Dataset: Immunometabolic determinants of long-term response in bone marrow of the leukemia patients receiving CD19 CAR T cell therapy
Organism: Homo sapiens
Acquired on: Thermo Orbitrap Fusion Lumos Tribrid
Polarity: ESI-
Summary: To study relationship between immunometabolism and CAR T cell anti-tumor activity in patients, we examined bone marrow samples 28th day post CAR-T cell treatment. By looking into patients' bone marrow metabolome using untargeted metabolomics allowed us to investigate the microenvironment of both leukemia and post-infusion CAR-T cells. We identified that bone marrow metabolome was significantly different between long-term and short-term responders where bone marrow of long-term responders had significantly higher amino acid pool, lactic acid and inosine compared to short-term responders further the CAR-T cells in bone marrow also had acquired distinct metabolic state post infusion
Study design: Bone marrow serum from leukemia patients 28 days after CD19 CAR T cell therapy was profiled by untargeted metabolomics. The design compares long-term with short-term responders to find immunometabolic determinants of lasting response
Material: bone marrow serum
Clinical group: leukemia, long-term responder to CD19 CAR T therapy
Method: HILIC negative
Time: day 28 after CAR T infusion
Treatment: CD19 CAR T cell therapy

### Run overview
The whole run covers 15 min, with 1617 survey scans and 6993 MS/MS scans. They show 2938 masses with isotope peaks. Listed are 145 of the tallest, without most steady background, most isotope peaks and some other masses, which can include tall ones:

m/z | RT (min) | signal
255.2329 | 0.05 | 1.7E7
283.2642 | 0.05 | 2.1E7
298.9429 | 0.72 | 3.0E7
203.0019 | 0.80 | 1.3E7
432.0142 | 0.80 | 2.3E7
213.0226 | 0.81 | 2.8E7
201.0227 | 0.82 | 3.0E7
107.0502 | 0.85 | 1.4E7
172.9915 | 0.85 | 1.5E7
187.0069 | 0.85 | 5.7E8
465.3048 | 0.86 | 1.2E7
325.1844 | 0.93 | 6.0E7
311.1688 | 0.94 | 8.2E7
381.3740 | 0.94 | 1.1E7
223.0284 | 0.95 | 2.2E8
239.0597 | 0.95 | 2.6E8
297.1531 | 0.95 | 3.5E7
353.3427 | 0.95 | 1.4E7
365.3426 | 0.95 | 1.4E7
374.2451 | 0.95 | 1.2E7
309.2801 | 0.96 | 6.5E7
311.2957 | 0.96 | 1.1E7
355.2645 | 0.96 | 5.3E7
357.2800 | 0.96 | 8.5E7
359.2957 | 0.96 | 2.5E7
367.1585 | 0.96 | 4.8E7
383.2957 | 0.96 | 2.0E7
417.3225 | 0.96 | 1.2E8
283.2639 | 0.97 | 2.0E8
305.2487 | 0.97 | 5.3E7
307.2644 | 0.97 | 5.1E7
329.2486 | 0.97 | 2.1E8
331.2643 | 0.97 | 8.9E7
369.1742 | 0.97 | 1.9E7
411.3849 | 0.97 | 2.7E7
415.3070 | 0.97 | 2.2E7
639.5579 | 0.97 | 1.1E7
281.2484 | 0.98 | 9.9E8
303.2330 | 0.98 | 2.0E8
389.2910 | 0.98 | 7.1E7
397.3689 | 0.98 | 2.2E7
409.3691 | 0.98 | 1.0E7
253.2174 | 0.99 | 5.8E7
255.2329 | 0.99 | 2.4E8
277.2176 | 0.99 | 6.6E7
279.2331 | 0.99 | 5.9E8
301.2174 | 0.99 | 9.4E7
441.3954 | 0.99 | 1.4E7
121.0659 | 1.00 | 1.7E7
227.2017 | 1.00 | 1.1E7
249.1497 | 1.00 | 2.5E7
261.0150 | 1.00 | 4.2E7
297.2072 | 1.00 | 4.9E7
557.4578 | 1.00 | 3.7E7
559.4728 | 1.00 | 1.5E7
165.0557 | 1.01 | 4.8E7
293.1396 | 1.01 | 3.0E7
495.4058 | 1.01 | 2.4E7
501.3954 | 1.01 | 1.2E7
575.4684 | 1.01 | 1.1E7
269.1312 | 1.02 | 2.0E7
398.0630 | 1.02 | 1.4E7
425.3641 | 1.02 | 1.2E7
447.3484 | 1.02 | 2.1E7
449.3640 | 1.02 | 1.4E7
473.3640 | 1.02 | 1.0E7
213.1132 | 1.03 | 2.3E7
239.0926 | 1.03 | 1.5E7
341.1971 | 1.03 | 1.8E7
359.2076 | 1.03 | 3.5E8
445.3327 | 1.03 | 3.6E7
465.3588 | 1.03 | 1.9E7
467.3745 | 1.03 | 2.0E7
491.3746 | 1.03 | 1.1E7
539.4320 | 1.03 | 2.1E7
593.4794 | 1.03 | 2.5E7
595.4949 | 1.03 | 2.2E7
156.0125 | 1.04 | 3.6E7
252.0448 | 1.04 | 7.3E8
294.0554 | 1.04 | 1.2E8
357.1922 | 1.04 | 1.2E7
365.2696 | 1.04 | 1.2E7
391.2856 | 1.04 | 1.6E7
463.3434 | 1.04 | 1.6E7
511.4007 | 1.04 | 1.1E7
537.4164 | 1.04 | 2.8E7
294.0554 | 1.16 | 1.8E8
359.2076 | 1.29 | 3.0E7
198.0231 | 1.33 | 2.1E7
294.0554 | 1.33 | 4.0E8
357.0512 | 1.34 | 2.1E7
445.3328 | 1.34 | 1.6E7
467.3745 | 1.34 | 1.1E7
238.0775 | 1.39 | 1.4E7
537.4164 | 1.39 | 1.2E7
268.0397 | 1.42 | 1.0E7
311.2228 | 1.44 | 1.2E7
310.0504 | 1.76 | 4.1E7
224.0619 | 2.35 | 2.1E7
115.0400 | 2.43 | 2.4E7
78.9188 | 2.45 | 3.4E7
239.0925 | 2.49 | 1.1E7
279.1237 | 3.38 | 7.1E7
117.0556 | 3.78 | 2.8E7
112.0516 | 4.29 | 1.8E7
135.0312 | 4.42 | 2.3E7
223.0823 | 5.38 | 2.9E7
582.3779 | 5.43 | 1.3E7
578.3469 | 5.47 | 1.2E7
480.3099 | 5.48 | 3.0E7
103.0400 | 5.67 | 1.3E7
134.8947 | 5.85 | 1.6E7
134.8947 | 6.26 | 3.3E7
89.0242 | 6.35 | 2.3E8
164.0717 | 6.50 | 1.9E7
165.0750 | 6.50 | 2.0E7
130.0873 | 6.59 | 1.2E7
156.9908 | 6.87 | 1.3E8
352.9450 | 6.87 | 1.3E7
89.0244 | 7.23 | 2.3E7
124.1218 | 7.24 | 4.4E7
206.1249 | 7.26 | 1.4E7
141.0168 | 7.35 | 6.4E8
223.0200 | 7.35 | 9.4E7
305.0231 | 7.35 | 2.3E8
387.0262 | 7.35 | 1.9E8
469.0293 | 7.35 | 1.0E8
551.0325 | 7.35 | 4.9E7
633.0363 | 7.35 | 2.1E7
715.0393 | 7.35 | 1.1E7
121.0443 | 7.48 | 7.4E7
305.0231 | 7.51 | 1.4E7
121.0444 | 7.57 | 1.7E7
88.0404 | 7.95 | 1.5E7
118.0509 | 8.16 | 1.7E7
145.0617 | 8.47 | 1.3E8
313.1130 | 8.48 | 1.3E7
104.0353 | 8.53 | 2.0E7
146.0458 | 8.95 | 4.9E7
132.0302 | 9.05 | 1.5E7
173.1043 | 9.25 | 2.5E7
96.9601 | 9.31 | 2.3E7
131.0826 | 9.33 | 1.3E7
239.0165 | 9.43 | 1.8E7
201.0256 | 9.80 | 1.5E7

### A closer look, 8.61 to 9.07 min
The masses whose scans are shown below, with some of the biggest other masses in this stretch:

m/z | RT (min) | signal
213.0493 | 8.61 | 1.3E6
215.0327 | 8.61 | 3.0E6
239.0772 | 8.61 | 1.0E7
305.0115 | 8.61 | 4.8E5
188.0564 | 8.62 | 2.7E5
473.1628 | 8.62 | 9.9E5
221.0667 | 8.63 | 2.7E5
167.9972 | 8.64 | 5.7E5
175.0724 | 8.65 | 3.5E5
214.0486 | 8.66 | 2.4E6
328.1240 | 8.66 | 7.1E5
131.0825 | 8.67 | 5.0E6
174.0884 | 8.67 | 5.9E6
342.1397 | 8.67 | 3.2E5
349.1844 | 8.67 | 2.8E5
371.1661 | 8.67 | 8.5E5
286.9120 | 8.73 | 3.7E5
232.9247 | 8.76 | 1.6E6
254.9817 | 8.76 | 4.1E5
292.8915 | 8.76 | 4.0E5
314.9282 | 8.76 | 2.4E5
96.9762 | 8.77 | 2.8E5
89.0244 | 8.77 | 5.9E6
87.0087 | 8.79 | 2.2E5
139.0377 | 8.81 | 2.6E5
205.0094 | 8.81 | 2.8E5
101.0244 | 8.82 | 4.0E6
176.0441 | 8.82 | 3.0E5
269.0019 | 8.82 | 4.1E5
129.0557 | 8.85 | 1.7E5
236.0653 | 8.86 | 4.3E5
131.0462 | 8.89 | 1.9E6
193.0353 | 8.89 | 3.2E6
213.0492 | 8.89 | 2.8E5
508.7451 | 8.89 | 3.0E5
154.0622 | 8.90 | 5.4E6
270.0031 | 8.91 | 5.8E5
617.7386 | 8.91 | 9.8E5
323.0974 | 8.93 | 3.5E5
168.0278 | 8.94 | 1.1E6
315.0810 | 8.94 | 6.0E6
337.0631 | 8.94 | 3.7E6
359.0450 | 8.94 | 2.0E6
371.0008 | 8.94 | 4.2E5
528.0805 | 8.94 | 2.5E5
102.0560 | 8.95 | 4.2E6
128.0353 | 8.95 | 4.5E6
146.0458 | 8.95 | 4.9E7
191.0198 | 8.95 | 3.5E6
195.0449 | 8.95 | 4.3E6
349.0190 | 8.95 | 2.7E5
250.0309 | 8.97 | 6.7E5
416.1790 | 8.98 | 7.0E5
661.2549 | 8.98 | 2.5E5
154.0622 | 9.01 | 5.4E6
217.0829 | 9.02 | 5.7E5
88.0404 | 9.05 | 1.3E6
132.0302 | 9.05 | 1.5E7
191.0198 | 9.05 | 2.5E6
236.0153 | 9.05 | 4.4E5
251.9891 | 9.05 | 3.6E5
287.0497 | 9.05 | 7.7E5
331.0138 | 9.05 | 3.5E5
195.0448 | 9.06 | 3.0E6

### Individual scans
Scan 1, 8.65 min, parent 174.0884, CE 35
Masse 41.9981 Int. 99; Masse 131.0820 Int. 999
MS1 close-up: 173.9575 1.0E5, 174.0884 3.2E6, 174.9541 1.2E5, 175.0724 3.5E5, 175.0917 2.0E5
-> The ion is C6H12N3O3-. (p = 1.00). Likely class: Carboxylic acids and derivatives.
Peaks:
  41.9981 CNO-
  131.0820 C5H11N2O2-

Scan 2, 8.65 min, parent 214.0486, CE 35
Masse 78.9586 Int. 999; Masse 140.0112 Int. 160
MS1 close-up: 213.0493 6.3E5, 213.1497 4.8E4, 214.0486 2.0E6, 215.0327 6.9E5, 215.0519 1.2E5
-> The ion is C5H13NO6P-. (p = 1.00).
Peaks:
  78.9586 O3P-
  140.0112 C2H7NO4P-

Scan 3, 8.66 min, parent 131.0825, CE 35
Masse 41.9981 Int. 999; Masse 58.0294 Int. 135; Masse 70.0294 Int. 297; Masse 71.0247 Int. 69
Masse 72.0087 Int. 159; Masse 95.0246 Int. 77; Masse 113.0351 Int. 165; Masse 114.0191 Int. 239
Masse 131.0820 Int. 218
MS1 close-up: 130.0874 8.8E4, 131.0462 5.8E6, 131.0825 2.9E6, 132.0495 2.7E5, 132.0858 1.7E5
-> Comes out with scan 1, whose fragments include this mass, so it may be a piece formed before the scan. From this scan alone: The ion is C5H11N2O2-. (p = 0.99).
Peaks:
  41.9981 CNO-
  58.0294 C2H4NO-
  70.0294 C3H4NO-
  71.0247 C2H3N2O-
  72.0087 C2H2NO2-
  131.0820 C5H11N2O2- precursor

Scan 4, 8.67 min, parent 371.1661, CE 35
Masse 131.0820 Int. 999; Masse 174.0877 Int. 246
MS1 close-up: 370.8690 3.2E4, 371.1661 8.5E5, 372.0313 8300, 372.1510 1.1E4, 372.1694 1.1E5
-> Comes out with scan 1, and the two masses fit one molecule, C6H13N3O3, as [M-H]- there and [2M+Na-2H]- here. So this ion is probably C12H24N6NaO6-.
Peaks:
  131.0820 C5H11N2O2-
  174.0877 C6H12N3O3-

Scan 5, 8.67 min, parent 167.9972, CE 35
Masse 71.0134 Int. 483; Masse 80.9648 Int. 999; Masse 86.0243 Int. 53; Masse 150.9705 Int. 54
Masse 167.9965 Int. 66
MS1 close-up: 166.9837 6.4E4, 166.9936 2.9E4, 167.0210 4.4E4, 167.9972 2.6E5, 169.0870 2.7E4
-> Likely cysteic acid, NC(CS(=O)(=O)O)C(=O)O (C3H7NO5S, [M-H]-). (p = 0.80). Likely class: Carboxylic acids and derivatives.
Structure candidates for C3H7NO5S [M-H]-, most likely first:
  cysteic acid, NC(CS(=O)(=O)O)C(=O)O 0.80
  not listed 0.20
Peaks:
  71.0134 C3H3O2-
  80.9648 HO3S-
  86.0243 C3H4NO2-
  150.9705 C3H3O5S-
  167.9965 C3H6NO5S- precursor

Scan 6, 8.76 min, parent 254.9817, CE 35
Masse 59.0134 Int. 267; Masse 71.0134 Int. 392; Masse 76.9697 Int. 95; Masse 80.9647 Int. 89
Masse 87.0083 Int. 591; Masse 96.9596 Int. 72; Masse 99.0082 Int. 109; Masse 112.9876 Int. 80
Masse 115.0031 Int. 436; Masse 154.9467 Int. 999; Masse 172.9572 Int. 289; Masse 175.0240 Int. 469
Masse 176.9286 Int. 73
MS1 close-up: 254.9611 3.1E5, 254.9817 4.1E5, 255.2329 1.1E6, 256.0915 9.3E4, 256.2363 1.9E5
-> Ion C6H7O9S-, likely [M-H]- of C6H8O9S; structure open. (p = 0.98) The spectrum may be mixed.
Structure candidates for C6H8O9S [M-H]-, most likely first:
  Ascorbic acid 3-sulfate, O=C1OC(C(O)CO)C(OS(=O)(=O)O)=C1O 0.11
  ascorbic acid 2-sulfate, O=C1OC(C(O)CO)C(O)=C1OS(=O)(=O)O 0.11
  not listed 0.78
Peaks:
  59.0134 C2H3O2-
  71.0134 C3H3O2-
  76.9697 CHO2S-
  80.9647 HO3S-
  87.0083 C3H3O3-
  96.9596 HO4S-
  99.0082 C4H3O3-
  112.9876 C4HO4-
  115.0031 C4H3O4-
  175.0240 C6H7O6-

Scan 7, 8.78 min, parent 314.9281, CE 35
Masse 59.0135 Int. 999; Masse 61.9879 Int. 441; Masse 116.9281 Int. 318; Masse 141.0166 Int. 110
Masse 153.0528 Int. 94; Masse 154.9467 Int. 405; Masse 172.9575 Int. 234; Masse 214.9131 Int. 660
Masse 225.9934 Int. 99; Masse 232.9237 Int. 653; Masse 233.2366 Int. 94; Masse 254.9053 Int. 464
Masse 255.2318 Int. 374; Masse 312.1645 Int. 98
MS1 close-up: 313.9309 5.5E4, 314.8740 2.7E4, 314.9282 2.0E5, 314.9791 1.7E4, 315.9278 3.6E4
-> Likely inorganic or metal-containing ion. (p = 0.80)

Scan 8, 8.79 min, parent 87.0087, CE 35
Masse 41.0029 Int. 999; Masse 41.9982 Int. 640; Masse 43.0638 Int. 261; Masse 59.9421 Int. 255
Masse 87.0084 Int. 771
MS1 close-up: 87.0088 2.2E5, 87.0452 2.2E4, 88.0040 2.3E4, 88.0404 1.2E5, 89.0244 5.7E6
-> The ion is C3H3O3-.

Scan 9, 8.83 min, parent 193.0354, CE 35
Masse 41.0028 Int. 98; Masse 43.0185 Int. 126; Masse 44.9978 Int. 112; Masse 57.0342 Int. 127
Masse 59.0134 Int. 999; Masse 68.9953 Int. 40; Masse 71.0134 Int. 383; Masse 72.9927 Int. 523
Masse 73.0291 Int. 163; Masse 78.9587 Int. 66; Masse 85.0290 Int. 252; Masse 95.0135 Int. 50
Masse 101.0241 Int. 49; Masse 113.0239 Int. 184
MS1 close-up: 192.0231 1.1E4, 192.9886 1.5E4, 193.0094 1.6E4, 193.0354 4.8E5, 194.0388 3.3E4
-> The ion is C6H9O7-. (p = 1.00). Likely class: Organooxygen compounds.
Peaks:
  41.0028 C2HO-
  43.0185 C2H3O-
  44.9978 CHO2-
  57.0342 C3H5O-
  59.0134 C2H3O2-
  71.0134 C3H3O2-
  72.9927 C2HO3-
  73.0291 C3H5O2-
  85.0290 C4H5O2-
  95.0135 C5H3O2-
  101.0241 C4H5O3-
  113.0239 C5H5O3-

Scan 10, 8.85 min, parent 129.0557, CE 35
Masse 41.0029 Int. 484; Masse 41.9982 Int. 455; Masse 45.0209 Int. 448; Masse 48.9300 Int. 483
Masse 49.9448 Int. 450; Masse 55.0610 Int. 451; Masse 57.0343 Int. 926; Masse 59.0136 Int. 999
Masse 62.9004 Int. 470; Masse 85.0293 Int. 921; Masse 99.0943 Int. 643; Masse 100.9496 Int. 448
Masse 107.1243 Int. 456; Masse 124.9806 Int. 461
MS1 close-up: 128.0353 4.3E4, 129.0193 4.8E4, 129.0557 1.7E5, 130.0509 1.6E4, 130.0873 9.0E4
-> The ion is C6H9O3-. Much of the strong signal is not assigned to this ion.

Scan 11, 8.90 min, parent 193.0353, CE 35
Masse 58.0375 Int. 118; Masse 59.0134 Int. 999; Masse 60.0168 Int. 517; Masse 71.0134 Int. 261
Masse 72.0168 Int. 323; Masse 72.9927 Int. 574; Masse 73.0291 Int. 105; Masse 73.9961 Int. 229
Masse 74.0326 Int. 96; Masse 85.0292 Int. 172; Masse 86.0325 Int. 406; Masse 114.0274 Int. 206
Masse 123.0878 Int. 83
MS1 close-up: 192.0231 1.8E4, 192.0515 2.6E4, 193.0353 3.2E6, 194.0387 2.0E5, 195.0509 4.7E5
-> Ion C6H9O7-, likely [M-H]- of C6H10O7; structure open. (p = 0.99).
Structure candidates for C6H10O7 [M-H]-, most likely first:
  sorbosonic acid, O=C(O)C(=O)C(O)C(O)C(O)CO 0.34
  Glucuronic acid, O=C(O)C1OC(O)C(O)C(O)C1O 0.08
  not listed 0.58
Peaks:
  59.0134 C2H3O2-
  71.0134 C3H3O2-
  72.9927 C2HO3-
  73.0291 C3H5O2-
  85.0292 C4H5O2-

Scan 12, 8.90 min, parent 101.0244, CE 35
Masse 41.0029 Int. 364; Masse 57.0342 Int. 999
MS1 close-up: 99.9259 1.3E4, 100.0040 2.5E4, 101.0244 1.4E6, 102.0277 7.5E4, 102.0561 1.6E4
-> The ion is C4H5O3-. (p = 1.00).
Peaks:
  41.0029 C2HO-
  57.0342 C3H5O-

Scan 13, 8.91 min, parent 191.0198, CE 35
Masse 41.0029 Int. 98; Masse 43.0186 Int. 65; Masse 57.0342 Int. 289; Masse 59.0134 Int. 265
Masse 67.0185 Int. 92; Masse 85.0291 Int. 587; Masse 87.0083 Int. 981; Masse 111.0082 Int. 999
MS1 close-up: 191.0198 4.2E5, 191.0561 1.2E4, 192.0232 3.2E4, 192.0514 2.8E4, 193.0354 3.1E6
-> Neutral formula C6H8O7 ([M-H]-); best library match Citric acid, SMILES O=C(O)CC(O)(CC(=O)O)C(=O)O.
Peaks:
  41.0029 C2HO-
  43.0186 C2H3O-
  57.0342 C3H5O-
  59.0134 C2H3O2- acetate or sugar cross-ring ion
  67.0185 C4H3O-
  85.0291 C4H5O2-
  87.0083 C3H3O3-
  111.0082 C5H3O3-

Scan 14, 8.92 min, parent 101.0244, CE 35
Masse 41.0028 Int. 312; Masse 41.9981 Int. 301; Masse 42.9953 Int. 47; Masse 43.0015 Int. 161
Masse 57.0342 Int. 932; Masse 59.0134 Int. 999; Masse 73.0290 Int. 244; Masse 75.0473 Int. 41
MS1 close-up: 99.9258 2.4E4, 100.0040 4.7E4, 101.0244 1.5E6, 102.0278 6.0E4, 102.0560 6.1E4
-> The ion is C4H5O3-. (p = 1.00).
Peaks:
  41.0028 C2HO-
  57.0342 C3H5O-
  59.0134 C2H3O2-
  73.0290 C3H5O2-

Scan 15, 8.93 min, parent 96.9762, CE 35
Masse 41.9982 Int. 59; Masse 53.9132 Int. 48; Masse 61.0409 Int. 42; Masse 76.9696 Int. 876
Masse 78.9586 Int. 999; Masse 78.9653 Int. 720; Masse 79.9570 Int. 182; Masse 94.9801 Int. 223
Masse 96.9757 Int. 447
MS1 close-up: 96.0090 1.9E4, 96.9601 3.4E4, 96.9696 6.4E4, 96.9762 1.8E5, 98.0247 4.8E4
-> Likely inorganic or metal-containing ion. (p = 0.80)

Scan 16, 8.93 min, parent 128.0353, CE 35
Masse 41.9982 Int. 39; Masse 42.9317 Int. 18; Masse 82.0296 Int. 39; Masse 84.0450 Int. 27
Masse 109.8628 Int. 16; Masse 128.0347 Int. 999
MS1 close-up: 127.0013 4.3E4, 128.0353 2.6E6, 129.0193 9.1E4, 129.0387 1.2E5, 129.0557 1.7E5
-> The ion is C5H6NO3-. (p = 1.00).
Peaks:
  41.9982 CNO-
  82.0296 C4H4NO-
  84.0450 C4H6NO-
  128.0347 C5H6NO3- precursor

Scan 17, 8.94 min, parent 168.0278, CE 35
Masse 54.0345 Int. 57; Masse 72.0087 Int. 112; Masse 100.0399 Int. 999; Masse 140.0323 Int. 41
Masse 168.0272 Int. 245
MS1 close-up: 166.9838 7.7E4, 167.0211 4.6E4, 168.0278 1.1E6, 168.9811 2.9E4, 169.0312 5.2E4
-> Likely glutamic acid, NC(CCC(=O)O)C(=O)O (C5H9NO4, [M+Na-2H]-). Another ion of the same compound would help confirm this. (p = 0.74).
Peaks:
  54.0345 C3H4N-
  72.0087 C2H2NO2-
  100.0399 C4H6NO2-
  140.0323 C4H7NNaO3-
  168.0272 C5H7NNaO4- precursor

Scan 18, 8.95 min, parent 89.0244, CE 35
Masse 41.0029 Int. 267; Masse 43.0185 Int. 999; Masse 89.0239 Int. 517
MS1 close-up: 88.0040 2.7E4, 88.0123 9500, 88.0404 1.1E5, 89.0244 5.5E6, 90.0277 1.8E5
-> The ion is C3H5O3-. (p = 1.00).
Peaks:
  41.0029 C2HO-
  43.0185 C2H3O-
  89.0239 C3H5O3- precursor

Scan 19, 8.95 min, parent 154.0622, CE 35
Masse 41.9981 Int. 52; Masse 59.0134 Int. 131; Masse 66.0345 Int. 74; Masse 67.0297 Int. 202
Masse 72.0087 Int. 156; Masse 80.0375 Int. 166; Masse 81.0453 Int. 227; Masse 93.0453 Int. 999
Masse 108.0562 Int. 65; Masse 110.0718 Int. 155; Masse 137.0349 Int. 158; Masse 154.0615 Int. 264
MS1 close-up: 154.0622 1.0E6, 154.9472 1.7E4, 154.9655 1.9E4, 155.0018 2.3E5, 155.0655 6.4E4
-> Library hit: histidine; C6H9N3O2; [M-H]-; NC(Cc1cnc[nH]1)C(=O)O. No standard was run, so an isomer is possible. (Organic acids and derivatives / Carboxylic acids and derivatives).
Peaks:
  66.0345 C4H4N-
  67.0297 C3H3N2-
  72.0087 C2H2NO2-
  80.0375 C4H4N2-•
  81.0453 C4H5N2- from *Cc1cnc[nH]1
  93.0453 C5H5N2-
  108.0562 C5H6N3-
  110.0718 C5H8N3-
  137.0349 C6H5N2O2-
  154.0615 C6H8N3O2- precursor

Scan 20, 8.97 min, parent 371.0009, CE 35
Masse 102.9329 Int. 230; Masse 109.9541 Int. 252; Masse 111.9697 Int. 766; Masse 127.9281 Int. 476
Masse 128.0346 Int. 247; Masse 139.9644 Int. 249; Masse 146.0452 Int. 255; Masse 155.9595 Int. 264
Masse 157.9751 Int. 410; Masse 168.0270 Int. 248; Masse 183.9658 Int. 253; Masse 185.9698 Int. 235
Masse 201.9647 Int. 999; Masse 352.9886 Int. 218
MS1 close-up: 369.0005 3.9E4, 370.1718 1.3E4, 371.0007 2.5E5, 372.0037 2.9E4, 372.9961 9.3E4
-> Likely inorganic or metal-containing ion. (p = 0.80)

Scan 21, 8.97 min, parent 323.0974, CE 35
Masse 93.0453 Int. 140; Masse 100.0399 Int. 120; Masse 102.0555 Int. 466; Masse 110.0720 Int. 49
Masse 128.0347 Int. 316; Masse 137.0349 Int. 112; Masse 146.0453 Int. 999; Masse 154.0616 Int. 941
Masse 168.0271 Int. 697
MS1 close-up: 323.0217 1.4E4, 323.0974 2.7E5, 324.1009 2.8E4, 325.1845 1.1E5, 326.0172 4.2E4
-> Low-mass fragments fit 154.0616 C6H8N3O2-, 146.0453 C5H8NO4-, 128.0347 C5H6NO3-, 102.0555 C4H8NO2-, 100.0399 C4H6NO2-, 93.0453 C5H5N2-.

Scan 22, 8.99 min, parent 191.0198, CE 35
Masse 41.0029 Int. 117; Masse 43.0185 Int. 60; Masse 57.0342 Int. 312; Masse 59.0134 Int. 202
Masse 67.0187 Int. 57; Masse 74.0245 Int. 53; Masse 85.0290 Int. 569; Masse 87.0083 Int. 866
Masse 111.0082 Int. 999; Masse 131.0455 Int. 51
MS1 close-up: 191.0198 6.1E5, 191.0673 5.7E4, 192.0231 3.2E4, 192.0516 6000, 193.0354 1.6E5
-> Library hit: Citric acid; C6H8O7; [M-H]-; O=C(O)CC(O)(CC(=O)O)C(=O)O.
Peaks:
  41.0029 C2HO-
  43.0185 C2H3O-
  57.0342 C3H5O-
  59.0134 C2H3O2- acetate or sugar cross-ring ion
  67.0187 C4H3O-
  85.0290 C4H5O2-
  87.0083 C3H3O3-
  111.0082 C5H3O3-

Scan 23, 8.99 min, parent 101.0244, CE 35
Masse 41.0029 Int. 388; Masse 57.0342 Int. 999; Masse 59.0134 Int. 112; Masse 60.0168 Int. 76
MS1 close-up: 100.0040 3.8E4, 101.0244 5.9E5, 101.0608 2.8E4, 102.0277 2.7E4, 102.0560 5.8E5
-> The ion is C4H5O3-. (p = 1.00).
Peaks:
  41.0029 C2HO-
  57.0342 C3H5O-
  59.0134 C2H3O2-

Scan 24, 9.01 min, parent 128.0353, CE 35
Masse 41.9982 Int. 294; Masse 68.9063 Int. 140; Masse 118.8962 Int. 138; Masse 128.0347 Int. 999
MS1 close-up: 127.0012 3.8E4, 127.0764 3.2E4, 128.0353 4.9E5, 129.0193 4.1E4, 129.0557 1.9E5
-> The ion is C5H6NO3-. (p = 0.95).
Peaks:
  41.9982 CNO-
  128.0347 C5H6NO3- precursor

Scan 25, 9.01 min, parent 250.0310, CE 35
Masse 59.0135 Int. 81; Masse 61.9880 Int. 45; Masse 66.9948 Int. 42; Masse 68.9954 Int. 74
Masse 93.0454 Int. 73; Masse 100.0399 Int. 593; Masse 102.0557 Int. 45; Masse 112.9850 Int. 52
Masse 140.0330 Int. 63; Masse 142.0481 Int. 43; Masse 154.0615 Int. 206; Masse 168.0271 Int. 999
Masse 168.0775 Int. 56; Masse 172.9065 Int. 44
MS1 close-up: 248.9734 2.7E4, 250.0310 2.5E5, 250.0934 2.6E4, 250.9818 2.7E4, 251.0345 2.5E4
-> Reads as salt cluster ion (C7H10NO6Na2-). (p = 0.97)

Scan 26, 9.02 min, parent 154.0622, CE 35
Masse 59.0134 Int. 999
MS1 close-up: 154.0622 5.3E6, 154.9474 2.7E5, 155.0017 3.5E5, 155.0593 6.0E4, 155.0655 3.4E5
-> The ion is C6H8N3O2-. (p = 1.00).
Peaks:
  59.0134 C2H3O2-

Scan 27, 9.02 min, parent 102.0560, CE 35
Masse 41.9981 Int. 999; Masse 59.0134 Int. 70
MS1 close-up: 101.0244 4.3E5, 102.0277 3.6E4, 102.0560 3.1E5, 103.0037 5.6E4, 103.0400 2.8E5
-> The ion is C4H8NO2-. Possibly formed in the source. (p = 0.99).
Peaks:
  41.9981 CNO-
  59.0134 C2H3O2-

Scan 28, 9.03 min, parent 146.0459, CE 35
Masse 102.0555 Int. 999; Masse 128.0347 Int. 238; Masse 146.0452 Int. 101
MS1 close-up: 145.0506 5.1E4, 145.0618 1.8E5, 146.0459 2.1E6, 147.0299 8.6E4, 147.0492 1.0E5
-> Elutes with scan 17, and together they fit one molecule, C5H9NO4, as [M+Na-2H]- there and [M-H]- here. [M-H]- of glutamic acid (C5H9NO4); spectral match. NC(CCC(=O)O)C(=O)O. Class: Carboxylic acids and derivatives.
Peaks:
  102.0555 C4H8NO2-
  128.0347 C5H6NO3-
  146.0452 C5H8NO4- precursor

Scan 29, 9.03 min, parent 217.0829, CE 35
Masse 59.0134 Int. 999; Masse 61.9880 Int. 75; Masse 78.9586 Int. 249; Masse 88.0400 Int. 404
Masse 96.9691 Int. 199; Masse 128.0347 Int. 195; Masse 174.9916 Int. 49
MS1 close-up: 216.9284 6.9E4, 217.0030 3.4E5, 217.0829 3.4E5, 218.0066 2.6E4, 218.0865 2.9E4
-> Ion C8H13N2O5-, likely [M-H]- of C8H14N2O5; structure open. (p = 0.90) Likely class: Carboxylic acids and derivatives. The spectrum may be mixed.
Structure candidates for C8H14N2O5 [M-H]-, most likely first:
  Alanine glutamate, CC(N)C(=O)NC(CCC(=O)O)C(=O)O 0.22
  CC(=O)OCC(NC(=O)C(C)N)C(=O)O (in silico) 0.13
  not listed 0.65
Peaks:
  59.0134 C2H3O2-
  88.0400 C3H6NO2-
  128.0347 C5H6NO3-

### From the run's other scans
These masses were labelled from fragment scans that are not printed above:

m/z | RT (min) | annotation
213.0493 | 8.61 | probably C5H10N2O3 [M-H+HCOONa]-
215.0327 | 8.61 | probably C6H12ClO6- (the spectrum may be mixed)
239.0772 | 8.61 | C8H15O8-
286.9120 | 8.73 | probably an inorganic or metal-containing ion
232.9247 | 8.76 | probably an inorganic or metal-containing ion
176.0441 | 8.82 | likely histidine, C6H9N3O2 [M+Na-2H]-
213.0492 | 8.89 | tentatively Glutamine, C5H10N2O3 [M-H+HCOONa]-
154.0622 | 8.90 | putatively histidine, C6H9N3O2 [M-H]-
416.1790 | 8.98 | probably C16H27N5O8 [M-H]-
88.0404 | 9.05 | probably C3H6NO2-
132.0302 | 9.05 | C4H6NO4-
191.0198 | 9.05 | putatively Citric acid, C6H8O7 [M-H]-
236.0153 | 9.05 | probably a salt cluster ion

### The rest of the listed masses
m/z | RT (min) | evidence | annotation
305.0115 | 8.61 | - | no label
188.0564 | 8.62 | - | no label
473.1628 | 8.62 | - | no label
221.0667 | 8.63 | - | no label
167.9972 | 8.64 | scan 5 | likely cysteic acid, C3H7NO5S [M-H]-
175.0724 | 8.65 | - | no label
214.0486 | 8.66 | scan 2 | C5H13NO6P-
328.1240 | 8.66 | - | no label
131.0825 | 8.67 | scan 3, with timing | C5H11N2O2-, probably an in-source fragment of the molecule that gives 174.0884 (C6H13N3O3)
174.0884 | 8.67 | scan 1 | C6H12N3O3-, which with 349.1844, 371.1661 and 131.0825 fits [M-H]- of C6H13N3O3
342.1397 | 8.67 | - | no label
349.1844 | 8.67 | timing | probably [2M-H]- of the molecule that gives 174.0884 (C6H13N3O3)
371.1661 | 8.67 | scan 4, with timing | probably [2M+Na-2H]- of the molecule that gives 174.0884 (C6H13N3O3)
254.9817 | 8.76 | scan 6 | probably C6H8O9S [M-H]- (the spectrum may be mixed)
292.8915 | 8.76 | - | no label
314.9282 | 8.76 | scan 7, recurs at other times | probably an inorganic or metal-containing ion (perhaps background, or a peak's tail)
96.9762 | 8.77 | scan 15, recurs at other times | probably an inorganic or metal-containing ion (perhaps background, or a peak's tail)
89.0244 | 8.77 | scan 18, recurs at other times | C3H5O3- (perhaps background, or a peak's tail)
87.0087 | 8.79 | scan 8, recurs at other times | probably C3H3O3- (perhaps background, or a peak's tail)
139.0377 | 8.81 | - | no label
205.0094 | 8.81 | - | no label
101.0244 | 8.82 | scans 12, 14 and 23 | C4H5O3-
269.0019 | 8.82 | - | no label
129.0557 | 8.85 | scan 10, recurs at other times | probably C6H9O3- (the spectrum may be mixed) (perhaps background, or a peak's tail)
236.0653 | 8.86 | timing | probably [M-H+CH3COONa]- of the molecule that gives 154.0622 (putatively histidine)
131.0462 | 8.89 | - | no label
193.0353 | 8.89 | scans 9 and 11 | probably C6H10O7 [M-H]-
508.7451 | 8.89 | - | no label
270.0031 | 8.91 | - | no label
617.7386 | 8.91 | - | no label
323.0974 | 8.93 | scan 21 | no label
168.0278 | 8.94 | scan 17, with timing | probably [M+Na-2H]- of the molecule that gives 146.0458 (putatively glutamic acid)
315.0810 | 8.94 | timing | probably [2M+Na-2H]- of the molecule that gives 146.0458 (putatively glutamic acid)
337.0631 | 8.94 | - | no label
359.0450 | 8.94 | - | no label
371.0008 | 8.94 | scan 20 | probably an inorganic or metal-containing ion
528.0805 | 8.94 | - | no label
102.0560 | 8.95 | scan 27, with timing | C4H8NO2-, probably an in-source fragment of the molecule that gives 146.0458 (putatively glutamic acid)
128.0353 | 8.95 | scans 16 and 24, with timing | C5H6NO3-, probably an in-source fragment of the molecule that gives 146.0458 (putatively glutamic acid)
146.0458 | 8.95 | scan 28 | putatively glutamic acid, C5H9NO4 [M-H]-
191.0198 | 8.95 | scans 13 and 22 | putatively Citric acid, C6H8O7 [M-H]-
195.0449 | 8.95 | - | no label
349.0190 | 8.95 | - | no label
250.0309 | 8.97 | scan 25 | probably a salt cluster ion
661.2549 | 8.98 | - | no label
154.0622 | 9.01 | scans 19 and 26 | putatively histidine, C6H9N3O2 [M-H]-
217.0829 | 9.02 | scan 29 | probably C8H14N2O5 [M-H]- (the spectrum may be mixed)
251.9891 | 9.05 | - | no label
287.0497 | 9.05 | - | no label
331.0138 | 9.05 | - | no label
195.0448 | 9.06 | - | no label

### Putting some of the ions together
- At 8.67 min, 4 masses probably come from one molecule, C6H13N3O3: 174.0884 [M-H]-, 349.1844 [2M-H]-, 371.1661 [2M+Na-2H]- and 131.0825 fragment.
- At 8.90 min, 2 masses probably come from one molecule, putatively histidine (C6H9N3O2): 154.0622 [M-H]- and 236.0653 [M-H+CH3COONa]-.
- At 8.95 min, 5 masses probably come from one molecule, putatively glutamic acid (C5H9NO4): 146.0458 [M-H]-, 168.0278 [M+Na-2H]-, 315.0810 [2M+Na-2H]-, 102.0560 fragment and 128.0353 fragment.